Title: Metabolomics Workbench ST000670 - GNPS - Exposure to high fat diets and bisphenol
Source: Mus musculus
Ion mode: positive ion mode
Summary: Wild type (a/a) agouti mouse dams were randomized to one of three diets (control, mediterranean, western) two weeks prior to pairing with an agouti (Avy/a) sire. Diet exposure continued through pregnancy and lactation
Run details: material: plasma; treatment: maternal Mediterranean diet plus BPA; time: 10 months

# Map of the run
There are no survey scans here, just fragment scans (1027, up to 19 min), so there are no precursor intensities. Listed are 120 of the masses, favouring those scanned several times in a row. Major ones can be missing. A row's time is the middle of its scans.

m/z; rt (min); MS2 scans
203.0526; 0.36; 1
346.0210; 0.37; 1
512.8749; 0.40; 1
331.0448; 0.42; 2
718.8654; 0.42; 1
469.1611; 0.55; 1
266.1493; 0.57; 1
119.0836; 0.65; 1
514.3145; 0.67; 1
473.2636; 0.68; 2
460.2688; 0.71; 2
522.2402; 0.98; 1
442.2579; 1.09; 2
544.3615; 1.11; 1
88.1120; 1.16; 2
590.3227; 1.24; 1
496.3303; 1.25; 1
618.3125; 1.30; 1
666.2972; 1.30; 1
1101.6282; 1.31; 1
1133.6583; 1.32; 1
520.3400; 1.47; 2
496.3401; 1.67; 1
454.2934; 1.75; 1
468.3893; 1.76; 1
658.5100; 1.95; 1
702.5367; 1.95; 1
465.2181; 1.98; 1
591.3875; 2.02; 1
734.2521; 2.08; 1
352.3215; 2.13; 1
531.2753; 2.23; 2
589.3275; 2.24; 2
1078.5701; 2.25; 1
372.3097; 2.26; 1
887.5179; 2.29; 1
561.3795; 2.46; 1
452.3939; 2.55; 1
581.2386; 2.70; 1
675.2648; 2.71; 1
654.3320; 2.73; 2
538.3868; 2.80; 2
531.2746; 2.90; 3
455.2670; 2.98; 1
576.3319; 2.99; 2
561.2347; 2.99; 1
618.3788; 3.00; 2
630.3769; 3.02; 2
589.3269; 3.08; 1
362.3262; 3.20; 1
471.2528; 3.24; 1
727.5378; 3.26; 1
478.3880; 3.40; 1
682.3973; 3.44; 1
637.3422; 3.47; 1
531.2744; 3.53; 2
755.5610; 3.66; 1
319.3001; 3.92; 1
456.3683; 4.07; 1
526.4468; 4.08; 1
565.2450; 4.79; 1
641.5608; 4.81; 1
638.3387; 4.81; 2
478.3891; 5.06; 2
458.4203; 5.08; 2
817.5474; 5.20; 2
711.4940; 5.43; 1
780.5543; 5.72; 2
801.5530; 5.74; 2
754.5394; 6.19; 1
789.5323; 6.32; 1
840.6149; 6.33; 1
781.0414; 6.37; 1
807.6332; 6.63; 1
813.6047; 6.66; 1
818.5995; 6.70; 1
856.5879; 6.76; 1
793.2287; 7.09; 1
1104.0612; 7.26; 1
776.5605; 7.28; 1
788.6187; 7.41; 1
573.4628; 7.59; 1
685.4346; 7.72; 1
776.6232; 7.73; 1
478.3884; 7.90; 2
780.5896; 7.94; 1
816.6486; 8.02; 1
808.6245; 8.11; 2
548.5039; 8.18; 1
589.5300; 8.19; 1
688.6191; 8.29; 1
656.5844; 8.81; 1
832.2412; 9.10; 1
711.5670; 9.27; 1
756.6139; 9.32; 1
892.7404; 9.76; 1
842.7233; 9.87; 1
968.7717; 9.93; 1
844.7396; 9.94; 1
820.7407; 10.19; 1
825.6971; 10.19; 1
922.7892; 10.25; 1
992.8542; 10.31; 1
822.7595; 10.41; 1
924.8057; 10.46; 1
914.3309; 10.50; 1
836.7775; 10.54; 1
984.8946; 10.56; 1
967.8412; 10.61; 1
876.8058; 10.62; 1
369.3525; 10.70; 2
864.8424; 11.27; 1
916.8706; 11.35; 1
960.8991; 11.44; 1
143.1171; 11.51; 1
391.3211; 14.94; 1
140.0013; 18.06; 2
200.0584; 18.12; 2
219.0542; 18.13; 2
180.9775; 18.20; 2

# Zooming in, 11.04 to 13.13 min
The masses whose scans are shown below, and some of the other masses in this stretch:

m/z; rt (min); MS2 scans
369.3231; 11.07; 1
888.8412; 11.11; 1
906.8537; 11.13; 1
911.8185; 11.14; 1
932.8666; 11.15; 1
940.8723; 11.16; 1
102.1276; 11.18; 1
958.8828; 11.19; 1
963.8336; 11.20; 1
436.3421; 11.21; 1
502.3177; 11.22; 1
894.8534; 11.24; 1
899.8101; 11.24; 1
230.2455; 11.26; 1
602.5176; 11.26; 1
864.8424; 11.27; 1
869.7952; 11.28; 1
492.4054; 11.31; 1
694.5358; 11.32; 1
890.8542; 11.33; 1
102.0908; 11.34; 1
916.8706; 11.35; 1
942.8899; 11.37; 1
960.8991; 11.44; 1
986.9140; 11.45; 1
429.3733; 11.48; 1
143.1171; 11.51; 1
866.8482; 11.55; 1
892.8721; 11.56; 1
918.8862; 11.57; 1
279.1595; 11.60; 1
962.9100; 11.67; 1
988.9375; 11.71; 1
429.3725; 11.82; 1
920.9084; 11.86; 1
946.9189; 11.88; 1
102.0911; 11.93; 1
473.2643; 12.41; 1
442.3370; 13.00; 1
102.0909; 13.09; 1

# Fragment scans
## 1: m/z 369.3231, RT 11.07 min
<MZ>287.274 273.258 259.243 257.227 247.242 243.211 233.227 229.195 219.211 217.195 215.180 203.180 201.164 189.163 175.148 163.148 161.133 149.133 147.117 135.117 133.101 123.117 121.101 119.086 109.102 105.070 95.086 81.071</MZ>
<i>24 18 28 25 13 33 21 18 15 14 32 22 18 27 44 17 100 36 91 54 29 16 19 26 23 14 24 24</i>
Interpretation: Fragments with one fitting formula: 163.148 C12H19+, 161.133 C12H17+, 149.133 C11H17+, 147.117 C11H15+, 135.117 C10H15+, 133.101 C10H13+, 123.117 C9H15+, 121.101 C9H13+, 119.086 C9H11+, 109.102 C8H13+, 105.070 C8H9+, 95.086 C7H11+, 81.071 C6H9+.

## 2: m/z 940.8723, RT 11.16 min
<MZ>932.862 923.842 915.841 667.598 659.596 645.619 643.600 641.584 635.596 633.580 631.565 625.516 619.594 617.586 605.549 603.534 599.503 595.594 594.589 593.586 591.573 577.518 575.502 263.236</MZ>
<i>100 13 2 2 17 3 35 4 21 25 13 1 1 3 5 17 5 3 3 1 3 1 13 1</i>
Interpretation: Best ion formula, uncertain: C61H114NO5+.
Annotated peaks: 923.842 = C61H111O5+ (loss of NH3) | 659.596 = C43H79O4+ | 643.600 = C43H79O3+ | 635.596 = C41H79O4+ | 633.580 = C41H77O4+ | 631.565 = C41H75O4+ | 605.549 = C39H73O4+ | 603.534 = C39H71O4+ | 599.503 = C39H67O4+ | 575.502 = C37H67O4+

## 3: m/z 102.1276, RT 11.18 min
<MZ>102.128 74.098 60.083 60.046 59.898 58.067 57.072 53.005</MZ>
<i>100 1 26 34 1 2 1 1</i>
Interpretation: Best ion formula, uncertain: C6H16N+. Possibly formed in the source.

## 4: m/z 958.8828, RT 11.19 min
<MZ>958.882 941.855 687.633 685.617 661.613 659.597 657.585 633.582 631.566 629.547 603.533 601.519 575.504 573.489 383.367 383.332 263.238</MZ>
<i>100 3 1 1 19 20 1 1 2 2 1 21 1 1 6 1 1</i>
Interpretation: Level 3: TG 58:3 | C61H112O6 | [M+NH4]+.
Annotated peaks: 958.882 = C61H116NO6+ (precursor) | 941.855 = C61H113O6+ (loss of NH3) | 687.633 = C45H83O4+ | 685.617 = C45H81O4+ | 661.613 = C43H81O4+ | 659.597 = C43H79O4+ | 657.585 = C43H77O4+ | 631.566 = C41H75O4+ | 629.547 = C41H73O4+ | 603.533 = C39H71O4+ | 601.519 = C39H69O4+ | 575.504 = C37H67O4+ | 573.489 = C37H65O4+ | 383.367 = C28H47+ | 383.332 = C27H43O+

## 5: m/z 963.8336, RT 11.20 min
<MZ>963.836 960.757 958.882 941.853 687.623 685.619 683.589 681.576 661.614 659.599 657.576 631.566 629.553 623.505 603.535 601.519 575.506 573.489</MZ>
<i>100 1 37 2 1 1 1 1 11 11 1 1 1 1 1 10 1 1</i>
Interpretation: Appears at about the same time as scan 4, and the two masses fit one molecule, C61H112O6, as [M+NH4]+ there and [M+Na]+ here. So this ion is probably C61H112NaO6+.

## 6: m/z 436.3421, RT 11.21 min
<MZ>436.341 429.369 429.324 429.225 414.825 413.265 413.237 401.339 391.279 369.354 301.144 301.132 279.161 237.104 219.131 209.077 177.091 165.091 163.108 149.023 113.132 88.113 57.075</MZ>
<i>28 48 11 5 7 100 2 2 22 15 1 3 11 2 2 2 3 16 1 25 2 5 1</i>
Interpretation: The ion is C26H46NO4+. This scan alone may not settle the call. Much of the strong signal is not assigned to this ion.

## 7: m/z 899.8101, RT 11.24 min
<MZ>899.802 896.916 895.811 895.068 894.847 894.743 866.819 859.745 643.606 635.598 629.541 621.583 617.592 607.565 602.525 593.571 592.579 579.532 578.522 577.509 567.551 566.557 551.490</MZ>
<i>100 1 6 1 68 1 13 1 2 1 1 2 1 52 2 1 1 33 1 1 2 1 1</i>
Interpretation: Best ion formula, uncertain: C56H108NaO6+. Likely class: Glycerolipids.

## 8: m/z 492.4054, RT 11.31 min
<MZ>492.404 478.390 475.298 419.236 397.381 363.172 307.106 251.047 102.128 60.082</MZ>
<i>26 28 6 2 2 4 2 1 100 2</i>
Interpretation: Best ion formula, uncertain: C30H54NO4+.
Annotated peaks: 492.404 = C30H54NO4+ (precursor) | 478.390 = C29H52NO4+ (loss of CH2) | 102.128 = C6H16N+

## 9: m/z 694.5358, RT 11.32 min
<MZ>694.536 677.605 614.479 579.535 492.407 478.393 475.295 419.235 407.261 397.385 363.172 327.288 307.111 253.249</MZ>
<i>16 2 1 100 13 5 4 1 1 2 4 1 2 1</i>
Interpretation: The ion is C37H77NO8P+.

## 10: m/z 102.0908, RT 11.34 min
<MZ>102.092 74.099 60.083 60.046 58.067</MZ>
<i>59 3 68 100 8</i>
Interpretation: Best ion formula, uncertain: C5H12NO+.

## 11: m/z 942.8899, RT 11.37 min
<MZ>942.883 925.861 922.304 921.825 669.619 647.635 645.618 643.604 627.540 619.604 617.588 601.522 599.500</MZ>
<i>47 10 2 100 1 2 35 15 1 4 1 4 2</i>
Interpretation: The ion is C61H116NO5+. Much of the strong signal is not assigned to this ion.

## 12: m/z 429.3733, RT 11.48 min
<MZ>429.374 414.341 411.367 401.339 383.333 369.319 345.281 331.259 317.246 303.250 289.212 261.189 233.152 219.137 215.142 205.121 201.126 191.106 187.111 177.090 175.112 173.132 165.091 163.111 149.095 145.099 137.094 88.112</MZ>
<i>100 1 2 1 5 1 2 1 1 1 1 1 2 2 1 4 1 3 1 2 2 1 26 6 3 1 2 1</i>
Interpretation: Best ion formula, uncertain: C29H49O2+. Likely class: Prenol lipids. This scan alone may not settle the call.
Annotated peaks: 429.374 = C29H49O2+ (precursor) | 401.339 = C27H45O2+ (loss of C2H4) | 383.333 = C27H43O+ (loss of C2H6O) | 345.281 = C23H37O2+ (loss of C6H12) | 317.246 = C21H33O2+ | 233.152 = C15H21O2+ | 219.137 = C14H19O2+ | 215.142 = C15H19O+ | 205.121 = C13H17O2+ | 201.126 = C14H17O+ | 191.106 = C12H15O2+ | 177.090 = C11H13O2+ | 175.112 = C12H15O+ | 173.132 = C13H17+ | 165.091 = C10H13O2+ | 163.111 = C11H15O+ | 149.095 = C10H13O+
Candidates for C29H48O2 [M+H]+, with the chance of each: Cc1c(C)c2c(c(C)c1O)CCC(C)(C=CCC(C)CCCC(C)CCCC(C)C)O2 (21%) | other (79%)

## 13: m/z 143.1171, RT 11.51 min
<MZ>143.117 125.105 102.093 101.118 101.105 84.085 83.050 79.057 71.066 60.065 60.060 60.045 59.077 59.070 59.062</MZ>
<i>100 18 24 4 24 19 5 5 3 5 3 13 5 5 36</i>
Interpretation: Losses from the precursor: H2O to 125.105, C2H2O to 101.105. Fragments with one fitting formula: 83.050 C5H7O+, 60.045 C2H6NO+.

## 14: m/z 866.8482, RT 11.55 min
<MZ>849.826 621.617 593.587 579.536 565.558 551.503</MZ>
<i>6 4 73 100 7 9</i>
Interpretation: Best ion formula, uncertain: C55H112NO5+.

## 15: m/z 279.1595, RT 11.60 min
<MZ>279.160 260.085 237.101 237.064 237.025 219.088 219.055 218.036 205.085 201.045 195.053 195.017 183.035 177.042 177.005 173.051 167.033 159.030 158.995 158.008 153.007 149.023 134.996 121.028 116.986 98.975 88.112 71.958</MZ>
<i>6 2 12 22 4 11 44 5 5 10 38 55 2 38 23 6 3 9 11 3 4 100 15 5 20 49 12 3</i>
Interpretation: Likely formula C16H22O4 ([M+H]+, ion C16H23O4+). Much of the strong signal is not assigned to this ion.

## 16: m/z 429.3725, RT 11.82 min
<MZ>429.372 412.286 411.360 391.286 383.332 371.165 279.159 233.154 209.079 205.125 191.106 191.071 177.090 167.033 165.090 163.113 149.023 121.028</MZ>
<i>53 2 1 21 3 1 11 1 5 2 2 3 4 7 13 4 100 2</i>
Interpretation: Best ion formula, uncertain: C29H49O2+. This scan alone may not settle the call. Much of the strong signal is not assigned to this ion.

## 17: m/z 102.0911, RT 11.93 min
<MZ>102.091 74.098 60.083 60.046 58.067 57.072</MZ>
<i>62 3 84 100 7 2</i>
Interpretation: Best ion formula, uncertain: C5H12NO+.

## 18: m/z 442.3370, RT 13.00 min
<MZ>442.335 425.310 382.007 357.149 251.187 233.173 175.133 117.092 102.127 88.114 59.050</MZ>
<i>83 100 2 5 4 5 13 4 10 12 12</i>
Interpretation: [M+NH4]+ of C21H44O8; probably PPG (7), CC(O)COC(C)COC(C)COC(C)COC(C)COC(C)COC(C)CO or a near isomer. Likely class: Organooxygen compounds.
Annotated peaks: 442.335 = C21H48NO8+ (precursor) | 425.310 = C21H45O8+ (loss of NH3) | 251.187 = C12H27O5+ | 233.173 = C12H25O4+ | 175.133 = C9H19O3+ | 59.050 = C3H7O+
Candidates for C21H44O8 [M+NH4]+, with the chance of each: PPG (7), CC(O)COC(C)COC(C)COC(C)COC(C)COC(C)COC(C)CO (20%) | CC(O)COCC(C)OCC(C)OCC(C)OCC(C)OCC(C)OCC(C)O (7%) | OCCCOCCCOCCCOCCCOCCCOCCCOCCCO (6%) | other (67%)

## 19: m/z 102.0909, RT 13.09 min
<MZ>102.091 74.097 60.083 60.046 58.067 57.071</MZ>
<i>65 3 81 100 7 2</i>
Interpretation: Best ion formula, uncertain: C5H12NO+.

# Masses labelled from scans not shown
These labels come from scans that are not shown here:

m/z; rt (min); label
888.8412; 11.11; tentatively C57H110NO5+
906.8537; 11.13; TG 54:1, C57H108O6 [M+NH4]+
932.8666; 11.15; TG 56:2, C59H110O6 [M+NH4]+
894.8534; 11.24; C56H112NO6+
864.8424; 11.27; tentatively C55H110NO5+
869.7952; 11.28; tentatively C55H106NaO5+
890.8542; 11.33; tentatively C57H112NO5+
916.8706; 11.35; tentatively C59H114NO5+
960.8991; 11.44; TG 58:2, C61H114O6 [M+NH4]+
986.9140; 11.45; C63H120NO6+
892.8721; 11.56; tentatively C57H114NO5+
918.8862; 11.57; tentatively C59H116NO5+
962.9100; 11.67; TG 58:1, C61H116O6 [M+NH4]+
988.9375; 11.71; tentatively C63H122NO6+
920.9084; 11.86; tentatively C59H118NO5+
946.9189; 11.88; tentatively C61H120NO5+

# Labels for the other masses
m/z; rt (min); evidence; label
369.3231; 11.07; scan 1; not assigned
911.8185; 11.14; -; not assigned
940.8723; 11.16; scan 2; tentatively C61H114NO5+
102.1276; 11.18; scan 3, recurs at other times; tentatively C6H16N+ (perhaps background, or a peak's tail)
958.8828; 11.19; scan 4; TG 58:3, C61H112O6 [M+NH4]+
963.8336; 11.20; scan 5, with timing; probably [M+Na]+ of the molecule that gives 958.8828 (TG 58:3)
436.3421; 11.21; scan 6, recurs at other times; probably C26H46NO4+ (the spectrum may be mixed) (perhaps background, or a peak's tail)
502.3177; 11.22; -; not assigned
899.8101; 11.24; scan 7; tentatively C56H108NaO6+
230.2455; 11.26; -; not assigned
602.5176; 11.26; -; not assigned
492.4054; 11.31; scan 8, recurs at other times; tentatively C30H54NO4+ (perhaps background, or a peak's tail)
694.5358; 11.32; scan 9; probably C37H77NO8P+
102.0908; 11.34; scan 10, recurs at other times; tentatively C5H12NO+ (perhaps background, or a peak's tail)
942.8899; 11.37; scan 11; probably C61H116NO5+ (the spectrum may be mixed)
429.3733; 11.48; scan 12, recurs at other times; tentatively C29H49O2+ (perhaps background, or a peak's tail)
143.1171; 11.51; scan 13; not assigned
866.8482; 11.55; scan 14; tentatively C55H112NO5+
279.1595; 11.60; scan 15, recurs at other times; probably C16H22O4 [M+H]+ (the spectrum may be mixed) (perhaps background, or a peak's tail)
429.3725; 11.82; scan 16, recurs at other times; tentatively C29H49O2+ (the spectrum may be mixed) (perhaps background, or a peak's tail)
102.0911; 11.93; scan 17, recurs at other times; tentatively C5H12NO+ (perhaps background, or a peak's tail)
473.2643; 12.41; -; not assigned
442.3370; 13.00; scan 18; likely PPG (7) or an isomer, C21H44O8 [M+NH4]+, usually a lab contaminant
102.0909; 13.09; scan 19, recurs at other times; tentatively C5H12NO+ (perhaps background, or a peak's tail)

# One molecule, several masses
- At 11.19 min, 2 masses probably come from one molecule, TG 58:3 (C61H112O6): 958.8828 [M+NH4]+ and 963.8336 [M+Na]+.